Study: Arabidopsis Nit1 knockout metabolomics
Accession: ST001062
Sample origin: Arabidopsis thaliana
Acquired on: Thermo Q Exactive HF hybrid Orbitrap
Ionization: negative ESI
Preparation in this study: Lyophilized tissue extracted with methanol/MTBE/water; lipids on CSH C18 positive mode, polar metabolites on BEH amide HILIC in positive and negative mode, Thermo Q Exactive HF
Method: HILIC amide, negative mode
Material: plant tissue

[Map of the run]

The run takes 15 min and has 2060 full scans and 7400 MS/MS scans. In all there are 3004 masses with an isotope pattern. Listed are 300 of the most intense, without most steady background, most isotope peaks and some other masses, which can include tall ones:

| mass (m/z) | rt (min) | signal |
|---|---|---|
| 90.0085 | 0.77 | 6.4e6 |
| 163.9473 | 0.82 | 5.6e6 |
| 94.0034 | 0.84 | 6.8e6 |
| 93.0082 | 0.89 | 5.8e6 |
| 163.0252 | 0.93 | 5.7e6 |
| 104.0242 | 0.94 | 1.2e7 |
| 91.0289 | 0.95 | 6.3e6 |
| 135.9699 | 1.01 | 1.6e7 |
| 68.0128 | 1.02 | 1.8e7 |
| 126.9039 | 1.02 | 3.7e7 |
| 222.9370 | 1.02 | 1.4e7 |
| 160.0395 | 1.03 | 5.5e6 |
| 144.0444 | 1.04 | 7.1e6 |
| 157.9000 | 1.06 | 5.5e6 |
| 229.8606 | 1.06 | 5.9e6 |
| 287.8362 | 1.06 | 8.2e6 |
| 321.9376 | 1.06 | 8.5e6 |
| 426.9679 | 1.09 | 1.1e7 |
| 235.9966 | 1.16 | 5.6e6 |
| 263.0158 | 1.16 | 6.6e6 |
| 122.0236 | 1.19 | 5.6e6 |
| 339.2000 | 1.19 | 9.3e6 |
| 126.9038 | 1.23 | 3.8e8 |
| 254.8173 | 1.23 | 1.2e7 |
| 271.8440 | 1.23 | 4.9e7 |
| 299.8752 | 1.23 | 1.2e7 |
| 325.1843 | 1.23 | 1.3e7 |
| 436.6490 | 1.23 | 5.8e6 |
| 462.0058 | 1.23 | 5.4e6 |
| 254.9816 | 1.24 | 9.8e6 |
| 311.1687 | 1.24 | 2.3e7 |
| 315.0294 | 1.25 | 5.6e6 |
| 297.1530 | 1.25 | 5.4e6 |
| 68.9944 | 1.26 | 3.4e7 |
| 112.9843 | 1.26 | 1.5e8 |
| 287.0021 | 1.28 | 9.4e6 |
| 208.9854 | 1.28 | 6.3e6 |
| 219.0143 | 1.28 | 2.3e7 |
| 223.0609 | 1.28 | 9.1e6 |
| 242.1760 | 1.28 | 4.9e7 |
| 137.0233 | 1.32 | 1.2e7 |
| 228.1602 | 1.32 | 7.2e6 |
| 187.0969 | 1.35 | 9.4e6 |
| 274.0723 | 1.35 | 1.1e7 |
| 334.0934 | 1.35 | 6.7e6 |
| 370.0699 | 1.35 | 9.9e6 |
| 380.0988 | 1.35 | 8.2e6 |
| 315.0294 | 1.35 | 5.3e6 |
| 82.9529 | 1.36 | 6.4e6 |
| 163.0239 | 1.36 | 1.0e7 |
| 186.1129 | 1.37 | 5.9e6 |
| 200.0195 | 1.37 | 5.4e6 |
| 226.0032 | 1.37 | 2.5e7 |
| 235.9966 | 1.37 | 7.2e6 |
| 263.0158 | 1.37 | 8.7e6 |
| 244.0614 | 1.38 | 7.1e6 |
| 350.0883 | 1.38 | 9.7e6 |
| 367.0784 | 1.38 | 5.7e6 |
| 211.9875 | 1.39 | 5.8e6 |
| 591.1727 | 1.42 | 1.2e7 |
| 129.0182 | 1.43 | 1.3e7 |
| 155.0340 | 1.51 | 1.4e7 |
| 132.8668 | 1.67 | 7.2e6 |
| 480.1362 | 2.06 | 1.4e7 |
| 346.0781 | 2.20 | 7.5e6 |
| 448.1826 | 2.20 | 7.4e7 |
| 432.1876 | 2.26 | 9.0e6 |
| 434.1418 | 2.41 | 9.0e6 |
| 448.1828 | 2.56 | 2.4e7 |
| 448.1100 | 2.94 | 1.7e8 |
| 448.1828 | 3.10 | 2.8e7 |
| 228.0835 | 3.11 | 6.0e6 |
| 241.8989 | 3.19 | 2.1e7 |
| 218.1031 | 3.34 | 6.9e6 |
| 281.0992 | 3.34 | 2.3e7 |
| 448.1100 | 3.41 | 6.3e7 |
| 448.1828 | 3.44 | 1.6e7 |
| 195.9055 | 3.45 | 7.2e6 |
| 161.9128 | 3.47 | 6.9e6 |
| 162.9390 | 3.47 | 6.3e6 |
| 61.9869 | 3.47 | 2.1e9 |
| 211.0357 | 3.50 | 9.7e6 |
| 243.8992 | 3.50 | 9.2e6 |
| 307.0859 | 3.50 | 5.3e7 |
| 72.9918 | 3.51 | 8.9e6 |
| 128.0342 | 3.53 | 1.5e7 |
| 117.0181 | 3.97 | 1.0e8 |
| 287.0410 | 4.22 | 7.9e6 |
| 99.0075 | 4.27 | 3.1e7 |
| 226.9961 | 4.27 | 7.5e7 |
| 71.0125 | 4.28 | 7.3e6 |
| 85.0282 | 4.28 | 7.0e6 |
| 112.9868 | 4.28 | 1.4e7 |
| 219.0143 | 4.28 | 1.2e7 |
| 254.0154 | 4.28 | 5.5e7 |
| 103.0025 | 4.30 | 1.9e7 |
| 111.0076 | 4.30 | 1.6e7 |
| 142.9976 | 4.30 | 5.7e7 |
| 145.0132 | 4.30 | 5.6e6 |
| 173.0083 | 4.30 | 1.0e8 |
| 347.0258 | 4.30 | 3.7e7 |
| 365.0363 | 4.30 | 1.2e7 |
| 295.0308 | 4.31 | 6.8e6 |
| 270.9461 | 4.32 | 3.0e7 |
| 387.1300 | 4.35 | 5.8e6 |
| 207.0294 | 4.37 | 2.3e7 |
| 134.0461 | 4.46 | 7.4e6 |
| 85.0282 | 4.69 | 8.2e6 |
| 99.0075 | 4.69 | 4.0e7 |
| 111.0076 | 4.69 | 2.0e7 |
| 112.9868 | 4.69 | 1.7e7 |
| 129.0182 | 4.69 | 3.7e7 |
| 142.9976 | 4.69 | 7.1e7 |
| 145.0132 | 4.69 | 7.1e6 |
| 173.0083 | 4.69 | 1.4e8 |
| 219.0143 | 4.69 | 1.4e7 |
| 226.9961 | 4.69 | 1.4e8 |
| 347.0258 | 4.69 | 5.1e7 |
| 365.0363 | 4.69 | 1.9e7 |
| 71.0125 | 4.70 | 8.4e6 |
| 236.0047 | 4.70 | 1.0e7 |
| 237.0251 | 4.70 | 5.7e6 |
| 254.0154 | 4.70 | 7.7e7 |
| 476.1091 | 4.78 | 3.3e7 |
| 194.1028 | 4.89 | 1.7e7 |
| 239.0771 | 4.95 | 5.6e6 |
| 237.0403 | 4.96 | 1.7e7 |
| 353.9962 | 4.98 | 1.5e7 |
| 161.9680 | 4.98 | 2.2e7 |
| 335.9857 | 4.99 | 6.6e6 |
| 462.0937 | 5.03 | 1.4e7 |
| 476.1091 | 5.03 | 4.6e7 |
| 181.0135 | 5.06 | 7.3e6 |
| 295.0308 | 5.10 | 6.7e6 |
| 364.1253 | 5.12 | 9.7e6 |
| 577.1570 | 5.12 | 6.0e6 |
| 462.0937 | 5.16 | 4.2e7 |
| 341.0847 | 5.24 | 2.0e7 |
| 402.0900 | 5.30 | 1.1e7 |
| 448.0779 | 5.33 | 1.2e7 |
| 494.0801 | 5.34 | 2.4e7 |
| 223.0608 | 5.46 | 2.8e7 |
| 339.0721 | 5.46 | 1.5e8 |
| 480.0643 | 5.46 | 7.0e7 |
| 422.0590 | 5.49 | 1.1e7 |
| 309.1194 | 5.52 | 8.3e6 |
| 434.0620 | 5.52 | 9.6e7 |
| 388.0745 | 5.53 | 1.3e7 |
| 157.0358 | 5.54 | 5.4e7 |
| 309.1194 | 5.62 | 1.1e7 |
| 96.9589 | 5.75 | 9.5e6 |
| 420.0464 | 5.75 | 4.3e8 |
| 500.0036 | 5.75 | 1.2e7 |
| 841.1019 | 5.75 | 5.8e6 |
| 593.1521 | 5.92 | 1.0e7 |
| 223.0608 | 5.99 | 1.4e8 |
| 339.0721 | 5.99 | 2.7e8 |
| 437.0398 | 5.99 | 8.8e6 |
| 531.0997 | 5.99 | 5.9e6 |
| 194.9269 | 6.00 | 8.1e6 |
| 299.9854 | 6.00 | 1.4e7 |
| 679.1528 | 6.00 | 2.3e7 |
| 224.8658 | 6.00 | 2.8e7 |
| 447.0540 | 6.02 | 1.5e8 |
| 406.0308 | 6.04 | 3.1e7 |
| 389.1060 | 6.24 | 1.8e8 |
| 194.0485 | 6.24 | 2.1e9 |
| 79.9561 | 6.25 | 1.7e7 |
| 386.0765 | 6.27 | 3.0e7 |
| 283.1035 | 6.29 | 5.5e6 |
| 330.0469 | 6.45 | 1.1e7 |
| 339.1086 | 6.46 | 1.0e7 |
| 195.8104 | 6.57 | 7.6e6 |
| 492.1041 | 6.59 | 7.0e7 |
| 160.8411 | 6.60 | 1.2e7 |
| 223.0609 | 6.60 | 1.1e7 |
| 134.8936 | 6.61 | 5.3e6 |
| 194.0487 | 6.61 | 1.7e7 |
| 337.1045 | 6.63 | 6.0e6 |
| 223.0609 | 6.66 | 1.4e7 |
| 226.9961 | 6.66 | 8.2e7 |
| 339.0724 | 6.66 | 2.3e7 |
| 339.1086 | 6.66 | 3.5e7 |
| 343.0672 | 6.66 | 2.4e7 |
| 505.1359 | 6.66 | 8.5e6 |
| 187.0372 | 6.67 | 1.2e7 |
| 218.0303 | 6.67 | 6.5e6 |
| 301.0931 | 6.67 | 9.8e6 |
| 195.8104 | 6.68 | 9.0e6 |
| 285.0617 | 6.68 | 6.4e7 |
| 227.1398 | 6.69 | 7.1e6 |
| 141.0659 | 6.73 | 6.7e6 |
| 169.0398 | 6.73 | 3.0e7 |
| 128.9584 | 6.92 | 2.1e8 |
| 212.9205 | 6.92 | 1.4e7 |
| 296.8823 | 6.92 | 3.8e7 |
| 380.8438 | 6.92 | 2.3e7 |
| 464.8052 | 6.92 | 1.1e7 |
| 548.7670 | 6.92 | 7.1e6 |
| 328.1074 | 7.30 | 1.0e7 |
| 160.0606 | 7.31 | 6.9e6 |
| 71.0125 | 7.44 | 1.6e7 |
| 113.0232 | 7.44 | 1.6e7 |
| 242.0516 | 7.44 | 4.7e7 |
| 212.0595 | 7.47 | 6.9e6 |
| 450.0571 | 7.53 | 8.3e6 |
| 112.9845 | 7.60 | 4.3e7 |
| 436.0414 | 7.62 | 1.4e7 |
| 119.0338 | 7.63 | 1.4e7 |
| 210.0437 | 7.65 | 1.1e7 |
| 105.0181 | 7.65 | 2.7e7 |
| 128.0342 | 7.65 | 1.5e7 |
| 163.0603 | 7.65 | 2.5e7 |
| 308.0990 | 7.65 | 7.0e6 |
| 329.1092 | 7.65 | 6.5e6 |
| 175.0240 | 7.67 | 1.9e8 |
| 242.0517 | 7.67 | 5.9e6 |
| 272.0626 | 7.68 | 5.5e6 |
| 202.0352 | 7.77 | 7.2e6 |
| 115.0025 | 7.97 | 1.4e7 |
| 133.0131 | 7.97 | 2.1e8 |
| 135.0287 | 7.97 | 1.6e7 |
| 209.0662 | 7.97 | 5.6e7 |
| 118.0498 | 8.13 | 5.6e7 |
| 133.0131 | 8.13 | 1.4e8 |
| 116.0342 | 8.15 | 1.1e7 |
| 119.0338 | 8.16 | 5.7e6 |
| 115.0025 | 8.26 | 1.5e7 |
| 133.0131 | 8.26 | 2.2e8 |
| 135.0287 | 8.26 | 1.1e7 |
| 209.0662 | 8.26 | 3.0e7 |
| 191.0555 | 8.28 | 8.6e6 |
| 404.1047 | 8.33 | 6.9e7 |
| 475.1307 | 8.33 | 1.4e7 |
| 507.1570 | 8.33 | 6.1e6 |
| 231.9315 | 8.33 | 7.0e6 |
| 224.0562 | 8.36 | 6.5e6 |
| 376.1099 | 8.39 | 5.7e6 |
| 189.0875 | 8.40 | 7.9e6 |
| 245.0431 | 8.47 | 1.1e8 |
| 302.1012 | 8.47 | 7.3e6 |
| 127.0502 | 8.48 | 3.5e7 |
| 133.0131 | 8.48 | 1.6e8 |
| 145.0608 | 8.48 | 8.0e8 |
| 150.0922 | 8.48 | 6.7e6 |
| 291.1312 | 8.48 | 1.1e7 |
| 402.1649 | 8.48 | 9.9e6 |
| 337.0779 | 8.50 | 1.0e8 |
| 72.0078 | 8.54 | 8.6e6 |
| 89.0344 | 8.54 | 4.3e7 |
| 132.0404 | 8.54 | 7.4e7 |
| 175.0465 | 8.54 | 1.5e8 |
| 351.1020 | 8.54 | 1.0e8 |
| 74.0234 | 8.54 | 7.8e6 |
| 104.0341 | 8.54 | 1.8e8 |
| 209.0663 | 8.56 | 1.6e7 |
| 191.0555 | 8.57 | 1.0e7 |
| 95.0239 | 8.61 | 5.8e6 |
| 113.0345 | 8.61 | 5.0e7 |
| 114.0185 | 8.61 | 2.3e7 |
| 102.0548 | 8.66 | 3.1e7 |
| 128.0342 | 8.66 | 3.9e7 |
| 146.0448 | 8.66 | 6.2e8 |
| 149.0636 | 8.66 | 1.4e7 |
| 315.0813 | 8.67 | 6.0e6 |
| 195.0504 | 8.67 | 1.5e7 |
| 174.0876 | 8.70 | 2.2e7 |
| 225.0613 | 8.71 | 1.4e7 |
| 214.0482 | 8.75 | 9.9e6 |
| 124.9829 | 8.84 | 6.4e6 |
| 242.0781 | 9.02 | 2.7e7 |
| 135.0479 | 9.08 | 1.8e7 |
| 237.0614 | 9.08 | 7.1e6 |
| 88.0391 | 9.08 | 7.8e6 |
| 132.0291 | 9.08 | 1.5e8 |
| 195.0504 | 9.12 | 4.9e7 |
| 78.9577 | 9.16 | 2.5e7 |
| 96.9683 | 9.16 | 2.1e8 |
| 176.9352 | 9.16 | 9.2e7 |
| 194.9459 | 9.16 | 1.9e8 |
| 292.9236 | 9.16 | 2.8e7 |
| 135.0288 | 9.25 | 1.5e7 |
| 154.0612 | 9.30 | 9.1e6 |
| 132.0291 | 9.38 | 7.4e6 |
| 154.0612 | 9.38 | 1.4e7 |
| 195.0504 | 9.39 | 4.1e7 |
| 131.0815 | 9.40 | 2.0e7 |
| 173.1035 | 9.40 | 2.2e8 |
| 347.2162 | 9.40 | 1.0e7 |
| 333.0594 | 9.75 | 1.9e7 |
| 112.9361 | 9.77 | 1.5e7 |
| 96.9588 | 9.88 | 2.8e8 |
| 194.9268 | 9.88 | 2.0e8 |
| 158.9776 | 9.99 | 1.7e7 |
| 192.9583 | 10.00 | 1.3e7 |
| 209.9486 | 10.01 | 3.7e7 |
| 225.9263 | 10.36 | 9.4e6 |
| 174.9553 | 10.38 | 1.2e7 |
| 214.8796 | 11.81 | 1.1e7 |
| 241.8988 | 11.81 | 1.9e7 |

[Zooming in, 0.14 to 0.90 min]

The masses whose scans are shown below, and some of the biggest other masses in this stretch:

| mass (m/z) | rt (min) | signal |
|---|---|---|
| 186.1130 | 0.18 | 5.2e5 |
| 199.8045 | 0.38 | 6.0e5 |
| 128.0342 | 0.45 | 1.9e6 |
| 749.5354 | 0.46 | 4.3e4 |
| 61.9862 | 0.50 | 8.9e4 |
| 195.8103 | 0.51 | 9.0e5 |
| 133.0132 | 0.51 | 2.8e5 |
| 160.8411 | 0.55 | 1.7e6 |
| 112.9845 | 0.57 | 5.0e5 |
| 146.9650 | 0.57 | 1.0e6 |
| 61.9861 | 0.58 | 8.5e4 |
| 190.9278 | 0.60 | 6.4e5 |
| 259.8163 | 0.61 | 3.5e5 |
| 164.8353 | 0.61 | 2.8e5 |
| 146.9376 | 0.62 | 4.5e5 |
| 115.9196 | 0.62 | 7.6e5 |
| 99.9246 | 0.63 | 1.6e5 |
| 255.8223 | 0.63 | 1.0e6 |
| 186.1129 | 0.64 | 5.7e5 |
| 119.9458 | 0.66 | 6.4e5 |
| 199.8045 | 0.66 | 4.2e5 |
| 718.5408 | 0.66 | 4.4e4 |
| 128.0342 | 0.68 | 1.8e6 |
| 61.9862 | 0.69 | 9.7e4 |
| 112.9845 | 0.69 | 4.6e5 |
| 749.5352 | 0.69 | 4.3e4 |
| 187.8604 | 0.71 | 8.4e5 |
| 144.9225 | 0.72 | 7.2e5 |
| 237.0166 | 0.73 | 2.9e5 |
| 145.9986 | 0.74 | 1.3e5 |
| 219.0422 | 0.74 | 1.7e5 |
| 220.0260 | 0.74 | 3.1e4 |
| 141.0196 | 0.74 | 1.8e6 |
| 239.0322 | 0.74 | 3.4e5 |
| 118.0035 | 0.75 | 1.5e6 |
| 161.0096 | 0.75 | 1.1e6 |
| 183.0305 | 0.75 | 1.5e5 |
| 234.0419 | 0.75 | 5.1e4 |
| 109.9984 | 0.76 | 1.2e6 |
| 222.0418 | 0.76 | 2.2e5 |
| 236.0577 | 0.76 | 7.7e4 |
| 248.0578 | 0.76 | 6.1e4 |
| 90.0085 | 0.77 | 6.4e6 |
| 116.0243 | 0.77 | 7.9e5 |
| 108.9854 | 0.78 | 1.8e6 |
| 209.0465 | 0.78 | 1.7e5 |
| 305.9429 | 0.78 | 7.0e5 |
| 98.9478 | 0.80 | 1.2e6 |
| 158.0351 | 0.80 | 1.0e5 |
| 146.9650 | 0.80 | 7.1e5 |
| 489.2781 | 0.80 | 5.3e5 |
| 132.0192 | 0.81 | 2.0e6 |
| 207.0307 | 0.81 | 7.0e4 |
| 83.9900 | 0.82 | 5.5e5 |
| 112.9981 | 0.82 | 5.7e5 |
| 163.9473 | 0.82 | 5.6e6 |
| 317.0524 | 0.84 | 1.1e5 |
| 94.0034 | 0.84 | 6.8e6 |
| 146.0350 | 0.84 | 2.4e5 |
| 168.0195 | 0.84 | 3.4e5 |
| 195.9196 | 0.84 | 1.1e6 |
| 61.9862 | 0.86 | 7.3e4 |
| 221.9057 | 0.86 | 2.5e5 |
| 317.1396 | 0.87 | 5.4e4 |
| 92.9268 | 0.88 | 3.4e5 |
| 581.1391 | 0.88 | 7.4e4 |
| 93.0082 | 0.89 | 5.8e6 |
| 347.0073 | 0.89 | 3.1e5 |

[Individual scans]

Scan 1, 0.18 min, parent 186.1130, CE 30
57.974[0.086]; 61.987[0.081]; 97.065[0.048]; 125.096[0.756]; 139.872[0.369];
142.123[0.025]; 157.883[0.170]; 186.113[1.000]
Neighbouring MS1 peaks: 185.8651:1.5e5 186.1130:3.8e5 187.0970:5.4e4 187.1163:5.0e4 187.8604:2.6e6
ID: The ion is C9H16NO3-.
Annotated peaks:
m/z 97.065 C6H9O- loss of C3H7NO2
m/z 125.096 C8H13O- loss of CH3NO2
m/z 186.113 C9H16NO3- precursor

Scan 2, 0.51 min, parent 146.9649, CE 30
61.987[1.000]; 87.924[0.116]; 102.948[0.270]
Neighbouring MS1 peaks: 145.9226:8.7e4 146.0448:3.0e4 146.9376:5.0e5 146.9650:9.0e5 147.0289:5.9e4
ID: Reads as inorganic or metal-containing ion. This scan alone may not settle the call.

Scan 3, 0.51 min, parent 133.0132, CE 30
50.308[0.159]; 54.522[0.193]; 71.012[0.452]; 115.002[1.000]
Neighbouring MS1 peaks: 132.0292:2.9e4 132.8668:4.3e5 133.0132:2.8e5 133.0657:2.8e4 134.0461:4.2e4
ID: The ion is C4H5O5-. The spectrum may be mixed.
Annotated peaks:
m/z 71.012 C3H3O2- loss of CH2O3
m/z 115.002 C4H3O4- loss of H2O

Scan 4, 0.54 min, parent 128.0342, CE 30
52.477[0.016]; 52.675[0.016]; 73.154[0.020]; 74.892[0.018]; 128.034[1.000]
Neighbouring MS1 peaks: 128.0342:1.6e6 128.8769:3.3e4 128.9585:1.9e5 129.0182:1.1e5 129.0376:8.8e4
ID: Tentative composition C5H6NO3-. This scan alone may not settle the call.

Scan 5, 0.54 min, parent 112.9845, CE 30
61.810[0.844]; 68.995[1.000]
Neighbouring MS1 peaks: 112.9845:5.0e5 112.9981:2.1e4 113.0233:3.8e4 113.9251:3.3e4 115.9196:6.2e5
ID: C2F3O2-; most likely C2HF3O2 as [M-H]-. No structure assigned. This scan alone may not settle the call.
Annotated peaks:
m/z 68.995 CF3- loss of CO2
Chance of each structure for C2HF3O2 [M-H]-:
Trifluoroacetic acid, O=C(O)C(F)(F)F, p=0.27
2,2-difluoro-2-hydroxyacetyl fluoride, O=C(F)C(O)(F)F, p=0.05
not listed, p=0.68

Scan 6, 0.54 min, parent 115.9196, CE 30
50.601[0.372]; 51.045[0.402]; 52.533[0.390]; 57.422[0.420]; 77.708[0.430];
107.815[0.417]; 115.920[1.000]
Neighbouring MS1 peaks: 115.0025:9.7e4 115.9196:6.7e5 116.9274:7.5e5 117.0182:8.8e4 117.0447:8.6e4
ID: Reads as inorganic or metal-containing ion. This scan alone may not settle the call.

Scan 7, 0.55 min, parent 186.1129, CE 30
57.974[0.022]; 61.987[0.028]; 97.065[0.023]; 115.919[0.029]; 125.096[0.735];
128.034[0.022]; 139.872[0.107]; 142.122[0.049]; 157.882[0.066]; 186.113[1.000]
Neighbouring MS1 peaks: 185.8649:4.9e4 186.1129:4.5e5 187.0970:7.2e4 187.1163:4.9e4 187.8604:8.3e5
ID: [M-H]- of C9H17NO3; best candidate, uncertain: 9-amino-9-oxononanoic acid, NC(=O)CCCCCCCC(=O)O.
Annotated peaks:
m/z 125.096 C8H13O- loss of CH3NO2
m/z 142.122 C8H16NO- loss of CO2
m/z 186.113 C9H16NO3- precursor
Chance of each structure for C9H17NO3 [M-H]-:
9-amino-9-oxononanoic acid, NC(=O)CCCCCCCC(=O)O, p=0.59
3-(2-amino-2-oxoethyl)-5-methylhexanoic acid, CC(C)CC(CC(N)=O)CC(=O)O, p=0.04
not listed, p=0.37

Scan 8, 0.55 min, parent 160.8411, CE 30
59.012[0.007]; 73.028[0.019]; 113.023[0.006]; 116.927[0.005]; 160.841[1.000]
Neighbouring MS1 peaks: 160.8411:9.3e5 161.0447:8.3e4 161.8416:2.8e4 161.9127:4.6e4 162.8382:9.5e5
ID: Reads as inorganic or metal-containing ion. This scan alone may not settle the call.

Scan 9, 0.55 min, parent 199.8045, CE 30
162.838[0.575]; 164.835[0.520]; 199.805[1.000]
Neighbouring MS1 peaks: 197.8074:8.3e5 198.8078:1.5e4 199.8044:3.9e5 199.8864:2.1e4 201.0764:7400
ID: Reads as inorganic or metal-containing ion. This scan alone may not settle the call.

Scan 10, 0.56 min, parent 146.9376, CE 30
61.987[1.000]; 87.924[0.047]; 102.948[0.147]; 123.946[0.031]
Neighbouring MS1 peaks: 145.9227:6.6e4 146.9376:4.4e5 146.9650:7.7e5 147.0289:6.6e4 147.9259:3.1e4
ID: Reads as inorganic or metal-containing ion. This scan alone may not settle the call. The spectrum may be mixed.

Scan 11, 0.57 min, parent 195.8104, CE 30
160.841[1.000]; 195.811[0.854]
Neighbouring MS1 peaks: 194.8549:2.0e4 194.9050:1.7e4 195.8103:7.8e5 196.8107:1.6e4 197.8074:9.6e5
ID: Reads as inorganic or metal-containing ion. This scan alone may not settle the call.

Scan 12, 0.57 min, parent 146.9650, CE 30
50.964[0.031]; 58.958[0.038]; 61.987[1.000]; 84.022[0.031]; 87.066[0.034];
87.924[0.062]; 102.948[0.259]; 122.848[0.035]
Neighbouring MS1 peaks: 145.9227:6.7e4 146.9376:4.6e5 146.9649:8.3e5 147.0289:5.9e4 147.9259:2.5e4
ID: Reads as inorganic or metal-containing ion. This scan alone may not settle the call.

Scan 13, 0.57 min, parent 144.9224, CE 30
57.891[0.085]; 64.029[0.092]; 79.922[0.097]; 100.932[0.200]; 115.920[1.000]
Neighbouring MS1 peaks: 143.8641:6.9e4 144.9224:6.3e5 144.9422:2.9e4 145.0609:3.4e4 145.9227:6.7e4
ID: Reads as inorganic or metal-containing ion. This scan alone may not settle the call.

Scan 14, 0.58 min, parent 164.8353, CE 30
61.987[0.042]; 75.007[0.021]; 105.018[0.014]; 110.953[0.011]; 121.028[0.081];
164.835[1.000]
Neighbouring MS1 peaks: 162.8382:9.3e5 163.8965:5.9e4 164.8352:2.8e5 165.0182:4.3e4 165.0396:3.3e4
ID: No annotation.

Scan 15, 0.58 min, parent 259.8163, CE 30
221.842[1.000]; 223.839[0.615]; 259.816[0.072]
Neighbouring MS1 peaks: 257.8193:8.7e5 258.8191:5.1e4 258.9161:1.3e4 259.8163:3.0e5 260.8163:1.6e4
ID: Reads as inorganic or metal-containing ion.

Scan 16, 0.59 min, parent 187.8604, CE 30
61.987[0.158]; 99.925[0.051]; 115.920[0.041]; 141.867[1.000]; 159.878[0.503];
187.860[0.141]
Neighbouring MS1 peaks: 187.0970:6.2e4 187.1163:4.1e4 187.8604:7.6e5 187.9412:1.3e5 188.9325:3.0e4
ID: Reads as inorganic or metal-containing ion.

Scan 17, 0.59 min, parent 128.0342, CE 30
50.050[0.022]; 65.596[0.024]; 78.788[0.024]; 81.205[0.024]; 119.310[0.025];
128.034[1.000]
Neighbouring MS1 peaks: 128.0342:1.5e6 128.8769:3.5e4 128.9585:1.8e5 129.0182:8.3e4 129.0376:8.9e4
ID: Tentative composition C5H6NO3-. This scan alone may not settle the call.

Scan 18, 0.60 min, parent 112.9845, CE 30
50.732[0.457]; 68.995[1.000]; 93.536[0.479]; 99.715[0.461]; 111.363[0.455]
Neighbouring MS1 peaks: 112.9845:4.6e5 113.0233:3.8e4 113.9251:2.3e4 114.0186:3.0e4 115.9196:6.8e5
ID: The ion is C2F3O2-. This scan alone may not settle the call. Some main peaks are unassigned, so the spectrum may be mixed.

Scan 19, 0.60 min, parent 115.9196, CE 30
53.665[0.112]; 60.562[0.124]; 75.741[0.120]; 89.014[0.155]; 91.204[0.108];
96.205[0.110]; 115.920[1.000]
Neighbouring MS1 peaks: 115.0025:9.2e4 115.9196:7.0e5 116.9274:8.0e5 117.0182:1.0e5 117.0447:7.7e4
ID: Reads as inorganic or metal-containing ion. This scan alone may not settle the call.

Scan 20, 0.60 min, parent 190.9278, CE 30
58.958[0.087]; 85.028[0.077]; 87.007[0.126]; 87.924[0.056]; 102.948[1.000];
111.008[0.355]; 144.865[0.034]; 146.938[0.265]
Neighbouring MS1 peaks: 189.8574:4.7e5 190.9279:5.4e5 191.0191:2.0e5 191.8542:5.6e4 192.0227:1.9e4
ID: Reads as inorganic or metal-containing ion.

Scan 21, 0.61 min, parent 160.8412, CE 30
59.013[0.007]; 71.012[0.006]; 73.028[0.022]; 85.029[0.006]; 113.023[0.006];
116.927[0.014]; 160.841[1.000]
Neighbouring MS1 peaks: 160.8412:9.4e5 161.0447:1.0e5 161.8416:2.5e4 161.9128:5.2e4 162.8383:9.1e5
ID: Reads as inorganic or metal-containing ion. This scan alone may not settle the call.

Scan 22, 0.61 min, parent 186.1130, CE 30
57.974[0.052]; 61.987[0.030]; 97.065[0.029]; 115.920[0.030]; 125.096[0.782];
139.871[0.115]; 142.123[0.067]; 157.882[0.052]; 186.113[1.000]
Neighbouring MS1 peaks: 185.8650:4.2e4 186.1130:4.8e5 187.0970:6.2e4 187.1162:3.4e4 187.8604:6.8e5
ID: [M-H]- of C9H17NO3; best candidate, uncertain: 9-amino-9-oxononanoic acid, NC(=O)CCCCCCCC(=O)O.
Annotated peaks:
m/z 125.096 C8H13O- loss of CH3NO2
m/z 142.123 C8H16NO- loss of CO2
m/z 186.113 C9H16NO3- precursor
Chance of each structure for C9H17NO3 [M-H]-:
9-amino-9-oxononanoic acid, NC(=O)CCCCCCCC(=O)O, p=0.59
3-(2-amino-2-oxoethyl)-5-methylhexanoic acid, CC(C)CC(CC(N)=O)CC(=O)O, p=0.04
not listed, p=0.37

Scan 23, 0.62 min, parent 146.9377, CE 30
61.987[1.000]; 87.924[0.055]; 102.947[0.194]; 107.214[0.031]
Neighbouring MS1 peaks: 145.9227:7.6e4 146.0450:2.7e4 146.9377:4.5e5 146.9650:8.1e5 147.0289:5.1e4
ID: Reads as inorganic or metal-containing ion. This scan alone may not settle the call. The spectrum may be mixed.

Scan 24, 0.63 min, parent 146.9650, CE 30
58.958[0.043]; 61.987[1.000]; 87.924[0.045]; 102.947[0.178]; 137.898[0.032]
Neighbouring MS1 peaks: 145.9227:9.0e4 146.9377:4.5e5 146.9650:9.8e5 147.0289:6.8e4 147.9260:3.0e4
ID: Reads as inorganic or metal-containing ion. This scan alone may not settle the call.

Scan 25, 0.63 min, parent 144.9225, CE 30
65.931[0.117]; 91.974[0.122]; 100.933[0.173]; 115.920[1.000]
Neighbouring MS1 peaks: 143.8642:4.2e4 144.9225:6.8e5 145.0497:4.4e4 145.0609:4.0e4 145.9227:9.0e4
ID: Reads as inorganic or metal-containing ion.

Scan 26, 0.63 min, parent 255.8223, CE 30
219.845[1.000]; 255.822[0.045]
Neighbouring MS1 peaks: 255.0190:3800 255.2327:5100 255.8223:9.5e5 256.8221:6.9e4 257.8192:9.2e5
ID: Reads as inorganic or metal-containing ion. This scan alone may not settle the call.

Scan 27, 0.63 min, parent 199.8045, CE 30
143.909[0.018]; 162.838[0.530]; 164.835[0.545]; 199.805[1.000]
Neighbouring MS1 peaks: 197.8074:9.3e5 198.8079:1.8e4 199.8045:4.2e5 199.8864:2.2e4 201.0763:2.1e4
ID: Reads as inorganic or metal-containing ion. This scan alone may not settle the call.

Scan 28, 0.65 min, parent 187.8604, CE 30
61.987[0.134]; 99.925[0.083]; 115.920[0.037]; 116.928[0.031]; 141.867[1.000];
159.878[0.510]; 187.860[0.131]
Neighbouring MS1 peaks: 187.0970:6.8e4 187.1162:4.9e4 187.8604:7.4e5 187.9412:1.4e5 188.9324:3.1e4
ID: Reads as inorganic or metal-containing ion.

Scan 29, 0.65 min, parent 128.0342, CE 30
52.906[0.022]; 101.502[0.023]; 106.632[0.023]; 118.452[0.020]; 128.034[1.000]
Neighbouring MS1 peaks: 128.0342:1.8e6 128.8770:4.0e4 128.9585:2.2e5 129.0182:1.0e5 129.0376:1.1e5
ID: Tentative composition C5H6NO3-. This scan alone may not settle the call.

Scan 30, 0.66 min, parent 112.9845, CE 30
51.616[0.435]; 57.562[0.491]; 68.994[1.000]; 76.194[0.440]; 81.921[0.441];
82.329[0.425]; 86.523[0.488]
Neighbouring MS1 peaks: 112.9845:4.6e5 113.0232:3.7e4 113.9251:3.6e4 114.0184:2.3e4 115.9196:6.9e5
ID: The ion is C2F3O2-. This scan alone may not settle the call. Some main peaks are unassigned, so the spectrum may be mixed.

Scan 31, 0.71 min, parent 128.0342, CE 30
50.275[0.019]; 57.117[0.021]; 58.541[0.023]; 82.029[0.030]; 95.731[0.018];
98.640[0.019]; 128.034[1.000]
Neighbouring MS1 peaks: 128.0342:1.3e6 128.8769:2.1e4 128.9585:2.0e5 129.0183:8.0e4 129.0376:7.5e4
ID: Tentative composition C5H6NO3-. This scan alone may not settle the call.

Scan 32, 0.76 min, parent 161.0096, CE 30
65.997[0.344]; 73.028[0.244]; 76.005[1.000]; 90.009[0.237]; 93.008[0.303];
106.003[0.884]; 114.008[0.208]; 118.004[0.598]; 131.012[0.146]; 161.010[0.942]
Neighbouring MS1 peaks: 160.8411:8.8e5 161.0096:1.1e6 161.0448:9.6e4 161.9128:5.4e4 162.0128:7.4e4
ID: Precursor loses HNCO to 118.004. Fragments with one fitting formula: 73.028 C3H5O2-.

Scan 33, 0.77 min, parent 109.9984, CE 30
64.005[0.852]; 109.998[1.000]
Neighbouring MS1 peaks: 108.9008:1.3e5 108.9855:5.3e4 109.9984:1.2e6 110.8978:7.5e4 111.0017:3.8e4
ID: Tentative composition C3N3O2-. This scan alone may not settle the call.

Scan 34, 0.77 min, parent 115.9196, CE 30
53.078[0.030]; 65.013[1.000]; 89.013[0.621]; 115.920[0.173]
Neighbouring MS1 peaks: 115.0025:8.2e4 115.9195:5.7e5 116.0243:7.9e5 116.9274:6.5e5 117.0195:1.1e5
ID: Reads as inorganic or metal-containing ion. This scan alone may not settle the call. The spectrum may be mixed.

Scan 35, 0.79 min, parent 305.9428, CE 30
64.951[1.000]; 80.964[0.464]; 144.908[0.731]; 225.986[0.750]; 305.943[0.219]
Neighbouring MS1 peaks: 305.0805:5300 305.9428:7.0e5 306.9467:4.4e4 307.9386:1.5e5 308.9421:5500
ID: Reads as inorganic or metal-containing ion.

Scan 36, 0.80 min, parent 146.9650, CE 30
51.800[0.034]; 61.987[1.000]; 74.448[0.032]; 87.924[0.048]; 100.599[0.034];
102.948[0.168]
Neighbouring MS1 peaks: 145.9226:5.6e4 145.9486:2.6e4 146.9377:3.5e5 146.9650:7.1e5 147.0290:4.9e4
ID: Reads as inorganic or metal-containing ion. This scan alone may not settle the call.

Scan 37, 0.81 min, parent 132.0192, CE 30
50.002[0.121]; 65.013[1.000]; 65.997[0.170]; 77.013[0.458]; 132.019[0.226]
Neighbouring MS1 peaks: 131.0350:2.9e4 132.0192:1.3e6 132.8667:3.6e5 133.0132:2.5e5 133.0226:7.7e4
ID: C6H2N3O-; most likely C6H3N3O as [M-H]-. No structure assigned.
Annotated peaks:
m/z 50.002 C3N- loss of C3H2N2O
m/z 65.013 C3HN2- loss of C3HNO
m/z 65.997 C3NO- loss of C3H2N2
m/z 77.013 C4HN2- loss of C2HNO
m/z 132.019 C6H2N3O- precursor
Chance of each structure for C6H3N3O [M-H]-:
2-oxopropane-1,1,3-tricarbonitrile, N#CCC(=O)C(C#N)C#N, p=0.10
2-(iminomethylidene)-3-oxopentanedinitrile, N#CCC(=O)C(=C=N)C#N, p=0.05
imidazo[4,5-c]pyridin-4-one, O=C1N=CC=C2N=CN=C12, p=0.05
not listed, p=0.80

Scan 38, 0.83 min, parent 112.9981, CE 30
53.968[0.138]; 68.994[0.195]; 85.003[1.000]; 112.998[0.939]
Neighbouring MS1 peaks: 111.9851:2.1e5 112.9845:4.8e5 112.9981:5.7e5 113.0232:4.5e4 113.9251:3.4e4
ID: Tentative composition C3HN2O3-.
Annotated peaks:
m/z 85.003 C2HN2O2- loss of CO
m/z 112.998 C3HN2O3- precursor

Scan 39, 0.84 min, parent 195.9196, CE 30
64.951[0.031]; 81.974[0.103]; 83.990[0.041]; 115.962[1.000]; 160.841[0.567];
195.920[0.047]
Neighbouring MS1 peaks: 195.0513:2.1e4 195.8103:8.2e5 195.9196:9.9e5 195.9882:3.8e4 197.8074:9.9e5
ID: Reads as inorganic or metal-containing ion.

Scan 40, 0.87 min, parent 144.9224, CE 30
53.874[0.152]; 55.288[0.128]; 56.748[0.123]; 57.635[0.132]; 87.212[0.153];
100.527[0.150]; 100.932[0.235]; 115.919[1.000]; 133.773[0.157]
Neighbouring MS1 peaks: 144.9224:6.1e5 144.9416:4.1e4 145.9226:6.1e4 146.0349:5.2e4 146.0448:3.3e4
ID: Reads as inorganic or metal-containing ion.

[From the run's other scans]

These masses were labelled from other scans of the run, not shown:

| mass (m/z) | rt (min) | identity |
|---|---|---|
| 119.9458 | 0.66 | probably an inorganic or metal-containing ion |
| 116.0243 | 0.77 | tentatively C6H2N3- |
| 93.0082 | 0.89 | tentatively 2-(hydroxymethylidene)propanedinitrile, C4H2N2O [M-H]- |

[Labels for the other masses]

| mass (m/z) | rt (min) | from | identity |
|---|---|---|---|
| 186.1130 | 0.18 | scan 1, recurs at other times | C9H16NO3- (perhaps background, or a peak's tail) |
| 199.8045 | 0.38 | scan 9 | probably an inorganic or metal-containing ion |
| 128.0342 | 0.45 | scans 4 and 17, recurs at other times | tentatively C5H6NO3- (perhaps background, or a peak's tail) |
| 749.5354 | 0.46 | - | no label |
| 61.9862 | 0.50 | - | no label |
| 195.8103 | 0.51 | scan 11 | probably an inorganic or metal-containing ion |
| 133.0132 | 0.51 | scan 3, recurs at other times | C4H5O5- (the spectrum may be mixed) (perhaps background, or a peak's tail) |
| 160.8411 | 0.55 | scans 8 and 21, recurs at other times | probably an inorganic or metal-containing ion (perhaps background, or a peak's tail) |
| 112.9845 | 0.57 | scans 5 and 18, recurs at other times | probably C2HF3O2 [M-H]- (perhaps background, or a peak's tail) |
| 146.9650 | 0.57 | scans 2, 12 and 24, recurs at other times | probably an inorganic or metal-containing ion (perhaps background, or a peak's tail) |
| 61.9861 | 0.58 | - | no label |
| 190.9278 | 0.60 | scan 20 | probably an inorganic or metal-containing ion |
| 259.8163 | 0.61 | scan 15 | probably an inorganic or metal-containing ion |
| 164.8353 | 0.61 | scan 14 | no label |
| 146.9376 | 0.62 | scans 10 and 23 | probably an inorganic or metal-containing ion |
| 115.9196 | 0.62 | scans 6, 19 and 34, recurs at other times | probably an inorganic or metal-containing ion (perhaps background, or a peak's tail) |
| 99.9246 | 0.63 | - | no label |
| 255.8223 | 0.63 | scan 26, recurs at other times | probably an inorganic or metal-containing ion (perhaps background, or a peak's tail) |
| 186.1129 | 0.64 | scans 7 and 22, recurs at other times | tentatively 9-amino-9-oxononanoic acid, C9H17NO3 [M-H]- (perhaps background, or a peak's tail) |
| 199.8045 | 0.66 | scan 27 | probably an inorganic or metal-containing ion |
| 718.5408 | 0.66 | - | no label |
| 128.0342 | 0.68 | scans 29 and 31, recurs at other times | tentatively C5H6NO3- (perhaps background, or a peak's tail) |
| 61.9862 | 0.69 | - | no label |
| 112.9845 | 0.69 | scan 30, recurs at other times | probably C2F3O2- (the spectrum may be mixed) (perhaps background, or a peak's tail) |
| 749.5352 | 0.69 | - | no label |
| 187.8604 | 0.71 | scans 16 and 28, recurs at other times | probably an inorganic or metal-containing ion (perhaps background, or a peak's tail) |
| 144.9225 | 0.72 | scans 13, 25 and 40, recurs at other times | probably an inorganic or metal-containing ion (perhaps background, or a peak's tail) |
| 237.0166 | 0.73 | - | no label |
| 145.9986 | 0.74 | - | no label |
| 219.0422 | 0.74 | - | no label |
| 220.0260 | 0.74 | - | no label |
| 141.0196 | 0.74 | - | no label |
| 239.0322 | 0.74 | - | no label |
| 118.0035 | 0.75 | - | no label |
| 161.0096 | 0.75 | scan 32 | no label |
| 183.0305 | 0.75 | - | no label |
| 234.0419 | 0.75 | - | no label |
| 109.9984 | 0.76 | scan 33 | tentatively C3N3O2- |
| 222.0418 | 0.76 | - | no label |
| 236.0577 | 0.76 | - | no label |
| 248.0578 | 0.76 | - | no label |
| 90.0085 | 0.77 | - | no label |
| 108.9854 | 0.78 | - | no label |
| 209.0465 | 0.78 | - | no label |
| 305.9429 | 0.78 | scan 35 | probably an inorganic or metal-containing ion |
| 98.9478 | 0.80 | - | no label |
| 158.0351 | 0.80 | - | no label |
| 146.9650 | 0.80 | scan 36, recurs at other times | probably an inorganic or metal-containing ion (perhaps background, or a peak's tail) |
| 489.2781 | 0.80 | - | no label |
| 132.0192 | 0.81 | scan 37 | probably C6H3N3O [M-H]- |
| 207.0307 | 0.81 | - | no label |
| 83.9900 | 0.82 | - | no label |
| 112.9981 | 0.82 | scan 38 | tentatively C3HN2O3- |
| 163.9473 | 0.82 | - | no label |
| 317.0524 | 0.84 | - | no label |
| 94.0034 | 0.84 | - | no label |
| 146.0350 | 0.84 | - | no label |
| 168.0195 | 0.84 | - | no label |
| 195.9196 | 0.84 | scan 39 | probably an inorganic or metal-containing ion |
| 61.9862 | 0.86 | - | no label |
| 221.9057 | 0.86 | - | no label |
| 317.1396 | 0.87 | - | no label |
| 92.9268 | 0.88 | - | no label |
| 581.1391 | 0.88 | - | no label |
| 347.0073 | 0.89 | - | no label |